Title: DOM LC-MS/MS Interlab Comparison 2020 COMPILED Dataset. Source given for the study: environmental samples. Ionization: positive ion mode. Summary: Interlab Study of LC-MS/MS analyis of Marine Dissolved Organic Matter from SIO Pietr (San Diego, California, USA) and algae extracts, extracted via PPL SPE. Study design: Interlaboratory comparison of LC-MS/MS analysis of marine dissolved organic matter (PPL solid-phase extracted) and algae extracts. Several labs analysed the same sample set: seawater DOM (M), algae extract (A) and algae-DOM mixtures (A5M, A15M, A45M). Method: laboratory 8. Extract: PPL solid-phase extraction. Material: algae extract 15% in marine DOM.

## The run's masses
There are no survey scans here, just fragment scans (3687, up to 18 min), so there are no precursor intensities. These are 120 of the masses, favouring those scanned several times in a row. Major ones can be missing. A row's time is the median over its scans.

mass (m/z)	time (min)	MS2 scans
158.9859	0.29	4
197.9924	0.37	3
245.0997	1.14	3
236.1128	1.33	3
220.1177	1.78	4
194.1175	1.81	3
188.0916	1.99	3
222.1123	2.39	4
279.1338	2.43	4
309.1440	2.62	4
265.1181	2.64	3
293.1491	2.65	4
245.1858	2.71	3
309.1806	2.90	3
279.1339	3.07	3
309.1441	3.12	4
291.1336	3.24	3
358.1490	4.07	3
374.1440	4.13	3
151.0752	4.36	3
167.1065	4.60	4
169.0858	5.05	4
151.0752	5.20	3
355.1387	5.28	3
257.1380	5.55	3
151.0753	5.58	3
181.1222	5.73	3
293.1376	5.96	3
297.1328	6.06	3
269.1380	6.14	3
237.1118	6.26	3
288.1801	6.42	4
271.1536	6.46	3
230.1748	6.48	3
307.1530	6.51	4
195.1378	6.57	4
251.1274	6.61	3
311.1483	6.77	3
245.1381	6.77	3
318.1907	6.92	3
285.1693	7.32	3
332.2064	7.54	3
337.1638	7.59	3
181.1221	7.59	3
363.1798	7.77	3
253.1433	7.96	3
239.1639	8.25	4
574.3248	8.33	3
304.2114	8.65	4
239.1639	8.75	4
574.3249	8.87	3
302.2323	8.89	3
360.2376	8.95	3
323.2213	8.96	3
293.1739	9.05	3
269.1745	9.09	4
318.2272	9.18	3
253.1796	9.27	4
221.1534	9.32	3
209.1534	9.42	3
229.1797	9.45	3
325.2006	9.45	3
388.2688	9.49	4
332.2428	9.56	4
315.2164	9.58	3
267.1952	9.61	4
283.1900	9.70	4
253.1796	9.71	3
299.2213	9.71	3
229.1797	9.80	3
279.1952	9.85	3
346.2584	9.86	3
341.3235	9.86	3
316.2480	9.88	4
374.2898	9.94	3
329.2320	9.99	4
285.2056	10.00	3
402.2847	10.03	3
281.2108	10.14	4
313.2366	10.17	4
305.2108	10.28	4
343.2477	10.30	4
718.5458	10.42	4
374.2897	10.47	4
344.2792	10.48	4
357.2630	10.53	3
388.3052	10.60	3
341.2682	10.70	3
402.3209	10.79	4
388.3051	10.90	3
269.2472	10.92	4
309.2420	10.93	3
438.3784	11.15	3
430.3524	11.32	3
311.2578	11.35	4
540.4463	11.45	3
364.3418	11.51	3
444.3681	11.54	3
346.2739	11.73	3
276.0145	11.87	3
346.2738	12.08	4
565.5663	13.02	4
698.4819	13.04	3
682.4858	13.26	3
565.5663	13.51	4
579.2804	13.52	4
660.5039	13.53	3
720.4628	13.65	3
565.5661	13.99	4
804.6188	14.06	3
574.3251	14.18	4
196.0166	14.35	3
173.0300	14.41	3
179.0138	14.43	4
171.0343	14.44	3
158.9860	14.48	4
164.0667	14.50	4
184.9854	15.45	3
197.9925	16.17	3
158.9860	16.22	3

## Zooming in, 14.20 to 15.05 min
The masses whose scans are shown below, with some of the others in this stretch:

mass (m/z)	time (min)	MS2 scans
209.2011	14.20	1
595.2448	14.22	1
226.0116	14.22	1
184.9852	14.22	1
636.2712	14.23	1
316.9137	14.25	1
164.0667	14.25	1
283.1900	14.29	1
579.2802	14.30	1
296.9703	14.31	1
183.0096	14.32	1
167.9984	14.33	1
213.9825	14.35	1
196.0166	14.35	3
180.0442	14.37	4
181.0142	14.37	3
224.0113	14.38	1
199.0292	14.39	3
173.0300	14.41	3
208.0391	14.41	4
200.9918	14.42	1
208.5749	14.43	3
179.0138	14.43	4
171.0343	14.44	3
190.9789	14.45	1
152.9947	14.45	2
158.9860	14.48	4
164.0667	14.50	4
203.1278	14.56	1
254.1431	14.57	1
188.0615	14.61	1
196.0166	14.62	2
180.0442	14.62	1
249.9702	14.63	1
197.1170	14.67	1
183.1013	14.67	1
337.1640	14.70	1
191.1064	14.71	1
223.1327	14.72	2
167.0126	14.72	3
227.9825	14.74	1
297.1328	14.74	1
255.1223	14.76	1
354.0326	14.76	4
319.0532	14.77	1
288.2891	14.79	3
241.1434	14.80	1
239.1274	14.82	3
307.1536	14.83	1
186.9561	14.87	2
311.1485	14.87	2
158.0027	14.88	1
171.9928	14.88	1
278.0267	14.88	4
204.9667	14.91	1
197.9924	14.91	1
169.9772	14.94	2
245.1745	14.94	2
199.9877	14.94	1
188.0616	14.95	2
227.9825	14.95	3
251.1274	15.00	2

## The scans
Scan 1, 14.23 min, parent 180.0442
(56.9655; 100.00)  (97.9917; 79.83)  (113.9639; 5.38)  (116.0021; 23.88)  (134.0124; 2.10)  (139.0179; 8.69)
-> Reads as calcium adduct ion (CaC6H10N3O+). (p = 0.94)

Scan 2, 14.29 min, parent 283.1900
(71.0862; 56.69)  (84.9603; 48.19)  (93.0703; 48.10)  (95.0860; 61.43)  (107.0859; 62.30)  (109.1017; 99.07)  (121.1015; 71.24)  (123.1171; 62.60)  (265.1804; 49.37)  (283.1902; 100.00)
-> Ion formula C16H27O4+; adduct and structure open. (p = 0.96).
Fragment ions:
71.0862: C5H11+
93.0703: C7H9+
95.0860: C7H11+
107.0859: C8H11+
109.1017: C8H13+
121.1015: C9H13+
123.1171: C9H15+
265.1804: C16H25O3+
283.1902: precursor

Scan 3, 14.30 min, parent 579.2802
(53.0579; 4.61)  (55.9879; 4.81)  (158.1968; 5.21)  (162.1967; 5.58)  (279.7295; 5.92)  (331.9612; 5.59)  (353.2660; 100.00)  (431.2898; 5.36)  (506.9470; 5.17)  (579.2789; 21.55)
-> A weak lead: SQMG 16:0, C25H48O11S, [M+Na]+. A better scan would help confirm this. (p = 0.69).
Fragment ions:
353.2660: C19H38NaO4+
579.2789: precursor

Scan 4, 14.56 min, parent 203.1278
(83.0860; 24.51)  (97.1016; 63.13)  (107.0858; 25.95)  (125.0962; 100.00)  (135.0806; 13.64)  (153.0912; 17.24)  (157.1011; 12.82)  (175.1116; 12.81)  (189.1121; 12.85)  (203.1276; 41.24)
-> Tentatively COC(=O)CCCCCCCC(=O)O (C10H18O4, [M+H]+). (p = 0.63).
Fragment ions:
83.0860: C6H11+
97.1016: C7H13+
107.0858: C8H11+
125.0962: C8H13O+
135.0806: C9H11O+
153.0912: C9H13O2+
189.1121: C9H17O4+
203.1276: precursor
Ranked candidates for C10H18O4 [M+H]+:
COC(=O)CCCCCCCC(=O)O: 0.63
Sebacic acid, O=C(O)CCCCCCCCC(=O)O: 0.09
none of these: 0.28

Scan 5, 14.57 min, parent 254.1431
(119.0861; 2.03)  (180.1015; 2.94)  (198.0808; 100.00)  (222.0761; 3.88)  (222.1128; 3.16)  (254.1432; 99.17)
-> C11H19N5S, seen as [M+H]+; assigned to Irgarol, CSc1nc(NC2CC2)nc(NC(C)(C)C)n1. (p = 0.93). Likely class: Triazines.
Fragment ions:
198.0808: C7H12N5S+ from *Nc1nc(NC2CC2)nc(SC)n1
254.1432: precursor
Ranked candidates for C11H19N5S [M+H]+:
Irgarol, CSc1nc(NC2CC2)nc(NC(C)(C)C)n1: 0.93
none of these: 0.07

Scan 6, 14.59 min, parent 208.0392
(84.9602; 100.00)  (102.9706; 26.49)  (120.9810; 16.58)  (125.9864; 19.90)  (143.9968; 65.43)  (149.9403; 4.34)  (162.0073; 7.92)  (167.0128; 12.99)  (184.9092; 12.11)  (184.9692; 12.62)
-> Reads as calcium adduct ion (CaC7H10N3O2+). (p = 0.80)

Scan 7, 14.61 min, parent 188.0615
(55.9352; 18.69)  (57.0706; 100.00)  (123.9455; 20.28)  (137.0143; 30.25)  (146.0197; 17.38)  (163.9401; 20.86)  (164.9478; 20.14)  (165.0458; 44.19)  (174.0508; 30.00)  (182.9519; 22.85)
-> Formula: undetermined. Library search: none.

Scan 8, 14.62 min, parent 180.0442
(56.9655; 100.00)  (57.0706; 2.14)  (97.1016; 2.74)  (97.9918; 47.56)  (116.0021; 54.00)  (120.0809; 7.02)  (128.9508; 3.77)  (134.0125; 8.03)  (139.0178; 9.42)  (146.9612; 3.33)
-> Reads as calcium adduct ion (CaC6H10N3O+). (p = 0.94)

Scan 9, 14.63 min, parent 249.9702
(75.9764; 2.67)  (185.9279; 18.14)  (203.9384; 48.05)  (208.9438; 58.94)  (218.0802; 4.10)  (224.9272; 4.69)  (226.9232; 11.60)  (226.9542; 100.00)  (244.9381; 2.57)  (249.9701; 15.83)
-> Reads as inorganic or metal-containing ion. (p = 0.80)

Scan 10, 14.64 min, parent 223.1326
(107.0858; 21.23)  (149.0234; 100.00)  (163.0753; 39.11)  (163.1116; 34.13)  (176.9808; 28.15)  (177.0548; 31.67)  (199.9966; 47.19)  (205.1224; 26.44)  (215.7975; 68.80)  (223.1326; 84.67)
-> Ion formula C13H19O3+; adduct and structure open. (p = 0.99).
Fragment ions:
107.0858: C8H11+
163.0753: C10H11O2+
163.1116: C11H15O+
205.1224: C13H17O2+
223.1326: precursor
Ranked candidates for C13H18O3 [M+H]+:
C=C1C(=O)CC2CC(C)(C)CC12CC(=O)O: 0.11
CC1CC=C2C(C)(C)CC=CC2(C(=O)O)O1 (in silico): 0.03
none of these: 0.86

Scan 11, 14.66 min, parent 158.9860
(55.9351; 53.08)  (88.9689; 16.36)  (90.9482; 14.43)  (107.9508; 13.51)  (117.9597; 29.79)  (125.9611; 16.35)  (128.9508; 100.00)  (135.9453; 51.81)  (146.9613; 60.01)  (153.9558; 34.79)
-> Reads as inorganic or metal-containing ion. (p = 0.80)

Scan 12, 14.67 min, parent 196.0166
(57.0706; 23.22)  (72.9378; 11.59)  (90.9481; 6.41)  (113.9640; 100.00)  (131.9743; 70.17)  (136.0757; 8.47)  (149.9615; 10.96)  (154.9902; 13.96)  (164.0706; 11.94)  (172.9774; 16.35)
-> Reads as inorganic or metal-containing ion. (p = 0.80)

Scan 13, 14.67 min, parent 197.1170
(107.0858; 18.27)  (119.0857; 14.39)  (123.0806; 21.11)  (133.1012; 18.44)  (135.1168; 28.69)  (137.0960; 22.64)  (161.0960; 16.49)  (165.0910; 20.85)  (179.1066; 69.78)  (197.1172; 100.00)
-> Tentatively Loliolide, CC1(C)CC(O)CC2(C)OC(=O)C=C12 or a related isomer (C11H16O3, [M+H]+). (p = 0.68).
Fragment ions:
107.0858: C8H11+
119.0857: C9H11+
123.0806: C8H11O+
133.1012: C10H13+
135.1168: C10H15+
137.0960: C9H13O+
161.0960: C11H13O+
165.0910: C10H13O2+
179.1066: C11H15O2+
197.1172: precursor
Ranked candidates for C11H16O3 [M+H]+:
Loliolide, CC1(C)CC(O)CC2(C)OC(=O)C=C12: 0.38
none of these: 0.62

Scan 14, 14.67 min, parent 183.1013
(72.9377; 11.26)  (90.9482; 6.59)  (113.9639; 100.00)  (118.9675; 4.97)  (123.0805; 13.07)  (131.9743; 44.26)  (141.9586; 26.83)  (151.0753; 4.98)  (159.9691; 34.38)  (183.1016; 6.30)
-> Ion formula C10H15O3+; adduct and structure open. A better scan would help confirm this. Much of the strong signal is not assigned to this ion.

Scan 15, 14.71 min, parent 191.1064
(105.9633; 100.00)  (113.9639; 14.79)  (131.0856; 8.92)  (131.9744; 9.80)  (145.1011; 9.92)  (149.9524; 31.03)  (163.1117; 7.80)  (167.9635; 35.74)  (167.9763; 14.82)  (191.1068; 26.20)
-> Best ion formula, uncertain: C12H15O2+. Much of the strong signal is not assigned to this ion.

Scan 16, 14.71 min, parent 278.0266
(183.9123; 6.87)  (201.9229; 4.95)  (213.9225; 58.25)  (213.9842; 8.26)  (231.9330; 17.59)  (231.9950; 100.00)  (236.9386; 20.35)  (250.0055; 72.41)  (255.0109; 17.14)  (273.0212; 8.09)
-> Reads as metal adduct ion. (p = 0.59)

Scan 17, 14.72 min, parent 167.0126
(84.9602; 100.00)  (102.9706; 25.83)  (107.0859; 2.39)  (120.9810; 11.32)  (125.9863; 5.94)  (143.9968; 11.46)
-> Reads as inorganic or metal-containing ion. (p = 0.80)

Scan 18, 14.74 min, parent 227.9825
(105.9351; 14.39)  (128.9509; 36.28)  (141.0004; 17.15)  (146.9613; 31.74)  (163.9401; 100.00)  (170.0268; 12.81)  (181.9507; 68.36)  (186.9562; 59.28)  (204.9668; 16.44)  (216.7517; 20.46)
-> Reads as inorganic or metal-containing ion. (p = 0.80)

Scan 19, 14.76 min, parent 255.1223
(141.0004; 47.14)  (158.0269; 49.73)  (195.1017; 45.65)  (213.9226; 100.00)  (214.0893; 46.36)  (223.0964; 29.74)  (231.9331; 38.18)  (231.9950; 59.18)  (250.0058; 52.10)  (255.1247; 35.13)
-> Ion formula C13H19O5+; adduct and structure open. This ion alone may not settle the call.

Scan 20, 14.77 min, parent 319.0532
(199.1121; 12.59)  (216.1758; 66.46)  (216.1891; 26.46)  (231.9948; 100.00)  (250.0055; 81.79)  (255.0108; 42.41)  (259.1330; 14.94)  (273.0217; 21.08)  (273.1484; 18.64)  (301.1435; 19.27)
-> Formula: undetermined. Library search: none.

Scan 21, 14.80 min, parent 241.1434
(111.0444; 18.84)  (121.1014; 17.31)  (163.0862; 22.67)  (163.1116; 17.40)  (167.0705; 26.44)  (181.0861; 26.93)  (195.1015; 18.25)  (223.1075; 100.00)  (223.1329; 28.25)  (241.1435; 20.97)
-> Ion C13H21O4+, likely [M+H]+ of C13H20O4; structure open. (p = 0.85).
Fragment ions:
111.0444: C6H7O2+
121.1014: C9H13+
163.1116: C11H15O+
167.0705: C9H11O3+
181.0861: C10H13O3+
195.1015: C11H15O3+
223.1329: C13H19O3+
241.1435: precursor

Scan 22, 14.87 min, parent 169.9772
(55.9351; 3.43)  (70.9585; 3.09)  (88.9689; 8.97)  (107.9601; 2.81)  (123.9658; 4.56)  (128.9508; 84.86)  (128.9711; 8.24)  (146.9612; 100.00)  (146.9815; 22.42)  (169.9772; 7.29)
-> Reads as inorganic or metal-containing ion. (p = 0.80)

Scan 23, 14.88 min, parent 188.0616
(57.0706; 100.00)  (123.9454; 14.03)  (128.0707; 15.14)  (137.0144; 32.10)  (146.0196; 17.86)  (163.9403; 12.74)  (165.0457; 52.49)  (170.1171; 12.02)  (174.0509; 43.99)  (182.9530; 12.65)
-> Small ions: 128.0707 C6H10NO2+. Formula: undetermined. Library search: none.

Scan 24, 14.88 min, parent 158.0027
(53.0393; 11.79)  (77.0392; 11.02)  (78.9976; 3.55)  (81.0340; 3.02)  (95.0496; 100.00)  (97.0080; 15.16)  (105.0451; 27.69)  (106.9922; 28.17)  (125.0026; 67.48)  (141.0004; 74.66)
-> Small ions: 77.0392 C6H5+. Formula: undetermined. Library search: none.

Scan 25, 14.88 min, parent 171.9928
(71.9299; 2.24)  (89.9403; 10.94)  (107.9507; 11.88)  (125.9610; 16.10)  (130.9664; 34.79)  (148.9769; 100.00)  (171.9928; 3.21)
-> Reads as inorganic or metal-containing ion. (p = 0.80)

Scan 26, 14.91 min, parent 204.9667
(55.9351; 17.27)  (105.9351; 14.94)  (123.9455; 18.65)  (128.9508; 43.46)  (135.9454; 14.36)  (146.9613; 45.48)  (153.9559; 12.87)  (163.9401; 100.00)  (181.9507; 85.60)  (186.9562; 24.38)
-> Reads as inorganic or metal-containing ion. (p = 0.80)

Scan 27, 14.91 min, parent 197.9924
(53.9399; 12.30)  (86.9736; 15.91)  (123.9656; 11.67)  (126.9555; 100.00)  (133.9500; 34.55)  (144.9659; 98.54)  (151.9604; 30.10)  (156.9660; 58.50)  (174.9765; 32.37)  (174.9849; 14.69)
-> Reads as inorganic or metal-containing ion. (p = 0.80)

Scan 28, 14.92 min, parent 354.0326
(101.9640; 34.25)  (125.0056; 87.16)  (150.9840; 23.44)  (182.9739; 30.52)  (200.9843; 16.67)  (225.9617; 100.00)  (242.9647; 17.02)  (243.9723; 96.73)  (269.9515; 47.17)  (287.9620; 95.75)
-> Reads as inorganic or metal-containing ion. (p = 0.80)

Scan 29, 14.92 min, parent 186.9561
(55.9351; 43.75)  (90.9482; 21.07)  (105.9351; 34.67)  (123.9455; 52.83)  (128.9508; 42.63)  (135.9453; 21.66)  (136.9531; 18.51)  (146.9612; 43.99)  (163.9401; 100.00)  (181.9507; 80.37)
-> Reads as inorganic or metal-containing ion. (p = 0.80)

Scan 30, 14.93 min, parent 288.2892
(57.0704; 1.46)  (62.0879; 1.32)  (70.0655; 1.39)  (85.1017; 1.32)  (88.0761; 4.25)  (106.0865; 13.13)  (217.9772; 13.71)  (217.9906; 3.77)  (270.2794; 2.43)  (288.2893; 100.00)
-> Ion formula C17H38NO2+; adduct and structure open. (p = 0.97).
Fragment ions:
57.0704: C4H9+
85.1017: C6H13+
270.2794: C17H36NO+
288.2893: precursor

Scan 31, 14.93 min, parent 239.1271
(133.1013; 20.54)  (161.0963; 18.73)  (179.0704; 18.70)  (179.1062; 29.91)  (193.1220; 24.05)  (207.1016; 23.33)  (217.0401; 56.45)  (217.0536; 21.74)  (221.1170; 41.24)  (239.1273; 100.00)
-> Ion C13H19O4+, likely [M+H]+ of C13H18O4; structure open. A better scan would help confirm this. (p = 0.87).
Fragment ions:
133.1013: C10H13+
161.0963: C11H13O+
179.0704: C10H11O3+
179.1062: C11H15O2+
193.1220: C12H17O2+
207.1016: C12H15O3+
221.1170: C13H17O3+
239.1273: precursor

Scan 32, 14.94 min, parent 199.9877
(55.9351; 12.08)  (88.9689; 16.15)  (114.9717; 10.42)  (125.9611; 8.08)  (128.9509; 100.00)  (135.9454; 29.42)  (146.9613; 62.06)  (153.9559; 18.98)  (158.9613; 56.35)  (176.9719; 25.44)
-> Reads as inorganic or metal-containing ion. (p = 0.80)

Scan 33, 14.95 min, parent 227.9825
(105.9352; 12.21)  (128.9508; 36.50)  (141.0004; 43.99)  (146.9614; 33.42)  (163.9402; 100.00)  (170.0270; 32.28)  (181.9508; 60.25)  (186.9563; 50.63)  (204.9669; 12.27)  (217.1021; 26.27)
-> Reads as inorganic or metal-containing ion. (p = 0.80)

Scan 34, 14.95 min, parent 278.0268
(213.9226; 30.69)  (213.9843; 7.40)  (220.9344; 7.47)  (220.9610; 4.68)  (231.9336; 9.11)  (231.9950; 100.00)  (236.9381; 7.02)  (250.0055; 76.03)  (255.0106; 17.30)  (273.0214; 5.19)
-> Reads as metal adduct ion. (p = 0.59)

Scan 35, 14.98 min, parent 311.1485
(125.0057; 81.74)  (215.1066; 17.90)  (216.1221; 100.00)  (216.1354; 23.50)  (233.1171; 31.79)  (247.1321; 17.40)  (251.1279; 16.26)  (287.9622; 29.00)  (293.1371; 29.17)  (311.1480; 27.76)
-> Ion C16H23O6+, likely [M+H]+ of C16H22O6; structure open.

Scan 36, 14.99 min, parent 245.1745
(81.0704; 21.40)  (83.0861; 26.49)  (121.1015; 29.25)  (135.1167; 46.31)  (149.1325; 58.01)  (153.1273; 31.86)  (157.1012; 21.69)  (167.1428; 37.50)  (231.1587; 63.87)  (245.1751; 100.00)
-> Ion C13H25O4+, likely [M+H]+ of C13H24O4; structure open. (p = 0.94).
Fragment ions:
81.0704: C6H9+
83.0861: C6H11+
121.1015: C9H13+
135.1167: C10H15+
149.1325: C11H17+
153.1273: C10H17O+
157.1012: C12H13+
167.1428: C11H19O+
231.1587: C12H23O4+
245.1751: precursor
Ranked candidates for C13H24O4 [M+H]+:
Brassylic acid, O=C(O)CCCCCCCCCCCC(=O)O: 0.20
12-methoxy-12-oxododecanoic acid, COC(=O)CCCCCCCCCCC(=O)O: 0.16
none of these: 0.64

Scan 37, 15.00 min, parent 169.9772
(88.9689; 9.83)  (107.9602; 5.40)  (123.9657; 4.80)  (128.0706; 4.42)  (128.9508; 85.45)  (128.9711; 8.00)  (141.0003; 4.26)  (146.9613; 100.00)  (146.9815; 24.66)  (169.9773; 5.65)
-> Reads as inorganic or metal-containing ion. (p = 0.80)

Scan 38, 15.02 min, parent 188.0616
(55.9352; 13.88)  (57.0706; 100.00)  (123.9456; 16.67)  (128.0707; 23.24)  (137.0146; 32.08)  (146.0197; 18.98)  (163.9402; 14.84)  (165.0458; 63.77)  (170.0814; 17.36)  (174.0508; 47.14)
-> Small ions: 128.0707 C6H10NO2+. Formula: undetermined. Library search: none.

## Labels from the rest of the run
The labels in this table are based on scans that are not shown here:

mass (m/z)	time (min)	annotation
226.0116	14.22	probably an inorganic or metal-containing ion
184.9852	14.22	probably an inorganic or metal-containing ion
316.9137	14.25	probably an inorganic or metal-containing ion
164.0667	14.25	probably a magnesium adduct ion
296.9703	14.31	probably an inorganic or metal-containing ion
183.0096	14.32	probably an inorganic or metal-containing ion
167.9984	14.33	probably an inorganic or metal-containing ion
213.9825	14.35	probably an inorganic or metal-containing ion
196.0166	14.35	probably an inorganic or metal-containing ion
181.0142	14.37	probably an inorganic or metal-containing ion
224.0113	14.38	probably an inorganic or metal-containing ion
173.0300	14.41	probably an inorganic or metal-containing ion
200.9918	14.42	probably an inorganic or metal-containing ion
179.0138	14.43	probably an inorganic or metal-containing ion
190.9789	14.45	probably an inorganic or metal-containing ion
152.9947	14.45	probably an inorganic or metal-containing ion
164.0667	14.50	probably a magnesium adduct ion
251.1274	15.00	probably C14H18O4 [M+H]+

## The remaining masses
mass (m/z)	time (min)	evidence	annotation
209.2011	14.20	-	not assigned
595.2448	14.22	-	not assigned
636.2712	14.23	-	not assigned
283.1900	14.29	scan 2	C16H27O4+
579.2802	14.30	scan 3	tentatively SQMG 16:0, C25H48O11S [M+Na]+
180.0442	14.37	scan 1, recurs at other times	probably a calcium adduct ion (perhaps background, or a peak's tail)
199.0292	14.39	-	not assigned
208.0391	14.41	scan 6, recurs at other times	probably a calcium adduct ion (perhaps background, or a peak's tail)
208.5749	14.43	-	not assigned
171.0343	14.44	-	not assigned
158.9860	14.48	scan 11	probably an inorganic or metal-containing ion
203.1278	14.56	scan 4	tentatively COC(=O)CCCCCCCC(=O)O, C10H18O4 [M+H]+
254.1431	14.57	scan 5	Irgarol, C11H19N5S [M+H]+
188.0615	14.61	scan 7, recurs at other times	not assigned (perhaps background, or a peak's tail)
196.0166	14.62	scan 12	probably an inorganic or metal-containing ion
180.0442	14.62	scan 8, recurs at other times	probably a calcium adduct ion (perhaps background, or a peak's tail)
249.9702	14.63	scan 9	probably an inorganic or metal-containing ion
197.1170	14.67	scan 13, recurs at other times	tentatively Loliolide or an isomer, C11H16O3 [M+H]+ (perhaps background, or a peak's tail)
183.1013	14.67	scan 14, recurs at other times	probably C10H15O3+ (the spectrum may be mixed) (perhaps background, or a peak's tail)
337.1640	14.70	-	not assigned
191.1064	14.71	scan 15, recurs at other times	tentatively C12H15O2+ (the spectrum may be mixed) (perhaps background, or a peak's tail)
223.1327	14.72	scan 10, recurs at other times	C13H19O3+ (perhaps background, or a peak's tail)
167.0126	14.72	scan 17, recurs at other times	probably an inorganic or metal-containing ion (perhaps background, or a peak's tail)
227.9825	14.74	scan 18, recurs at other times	probably an inorganic or metal-containing ion (perhaps background, or a peak's tail)
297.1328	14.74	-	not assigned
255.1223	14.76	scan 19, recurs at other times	probably C13H19O5+ (perhaps background, or a peak's tail)
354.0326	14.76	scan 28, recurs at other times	probably an inorganic or metal-containing ion (perhaps background, or a peak's tail)
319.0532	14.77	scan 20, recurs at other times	not assigned (perhaps background, or a peak's tail)
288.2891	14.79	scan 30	C17H38NO2+
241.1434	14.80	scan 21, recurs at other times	probably C13H20O4 [M+H]+ (perhaps background, or a peak's tail)
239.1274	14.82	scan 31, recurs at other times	probably C13H18O4 [M+H]+ (perhaps background, or a peak's tail)
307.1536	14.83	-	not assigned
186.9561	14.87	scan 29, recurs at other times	probably an inorganic or metal-containing ion (perhaps background, or a peak's tail)
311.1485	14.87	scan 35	probably C16H22O6 [M+H]+
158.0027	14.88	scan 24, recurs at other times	not assigned (perhaps background, or a peak's tail)
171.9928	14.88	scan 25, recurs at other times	probably an inorganic or metal-containing ion (perhaps background, or a peak's tail)
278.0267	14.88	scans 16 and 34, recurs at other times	probably a metal adduct ion (perhaps background, or a peak's tail)
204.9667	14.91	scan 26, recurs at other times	probably an inorganic or metal-containing ion (perhaps background, or a peak's tail)
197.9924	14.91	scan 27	probably an inorganic or metal-containing ion
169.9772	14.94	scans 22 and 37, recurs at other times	probably an inorganic or metal-containing ion (perhaps background, or a peak's tail)
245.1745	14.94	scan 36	probably C13H24O4 [M+H]+
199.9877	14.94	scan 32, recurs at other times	probably an inorganic or metal-containing ion (perhaps background, or a peak's tail)
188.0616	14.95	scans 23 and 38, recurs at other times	not assigned (perhaps background, or a peak's tail)
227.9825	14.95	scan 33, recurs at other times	probably an inorganic or metal-containing ion (perhaps background, or a peak's tail)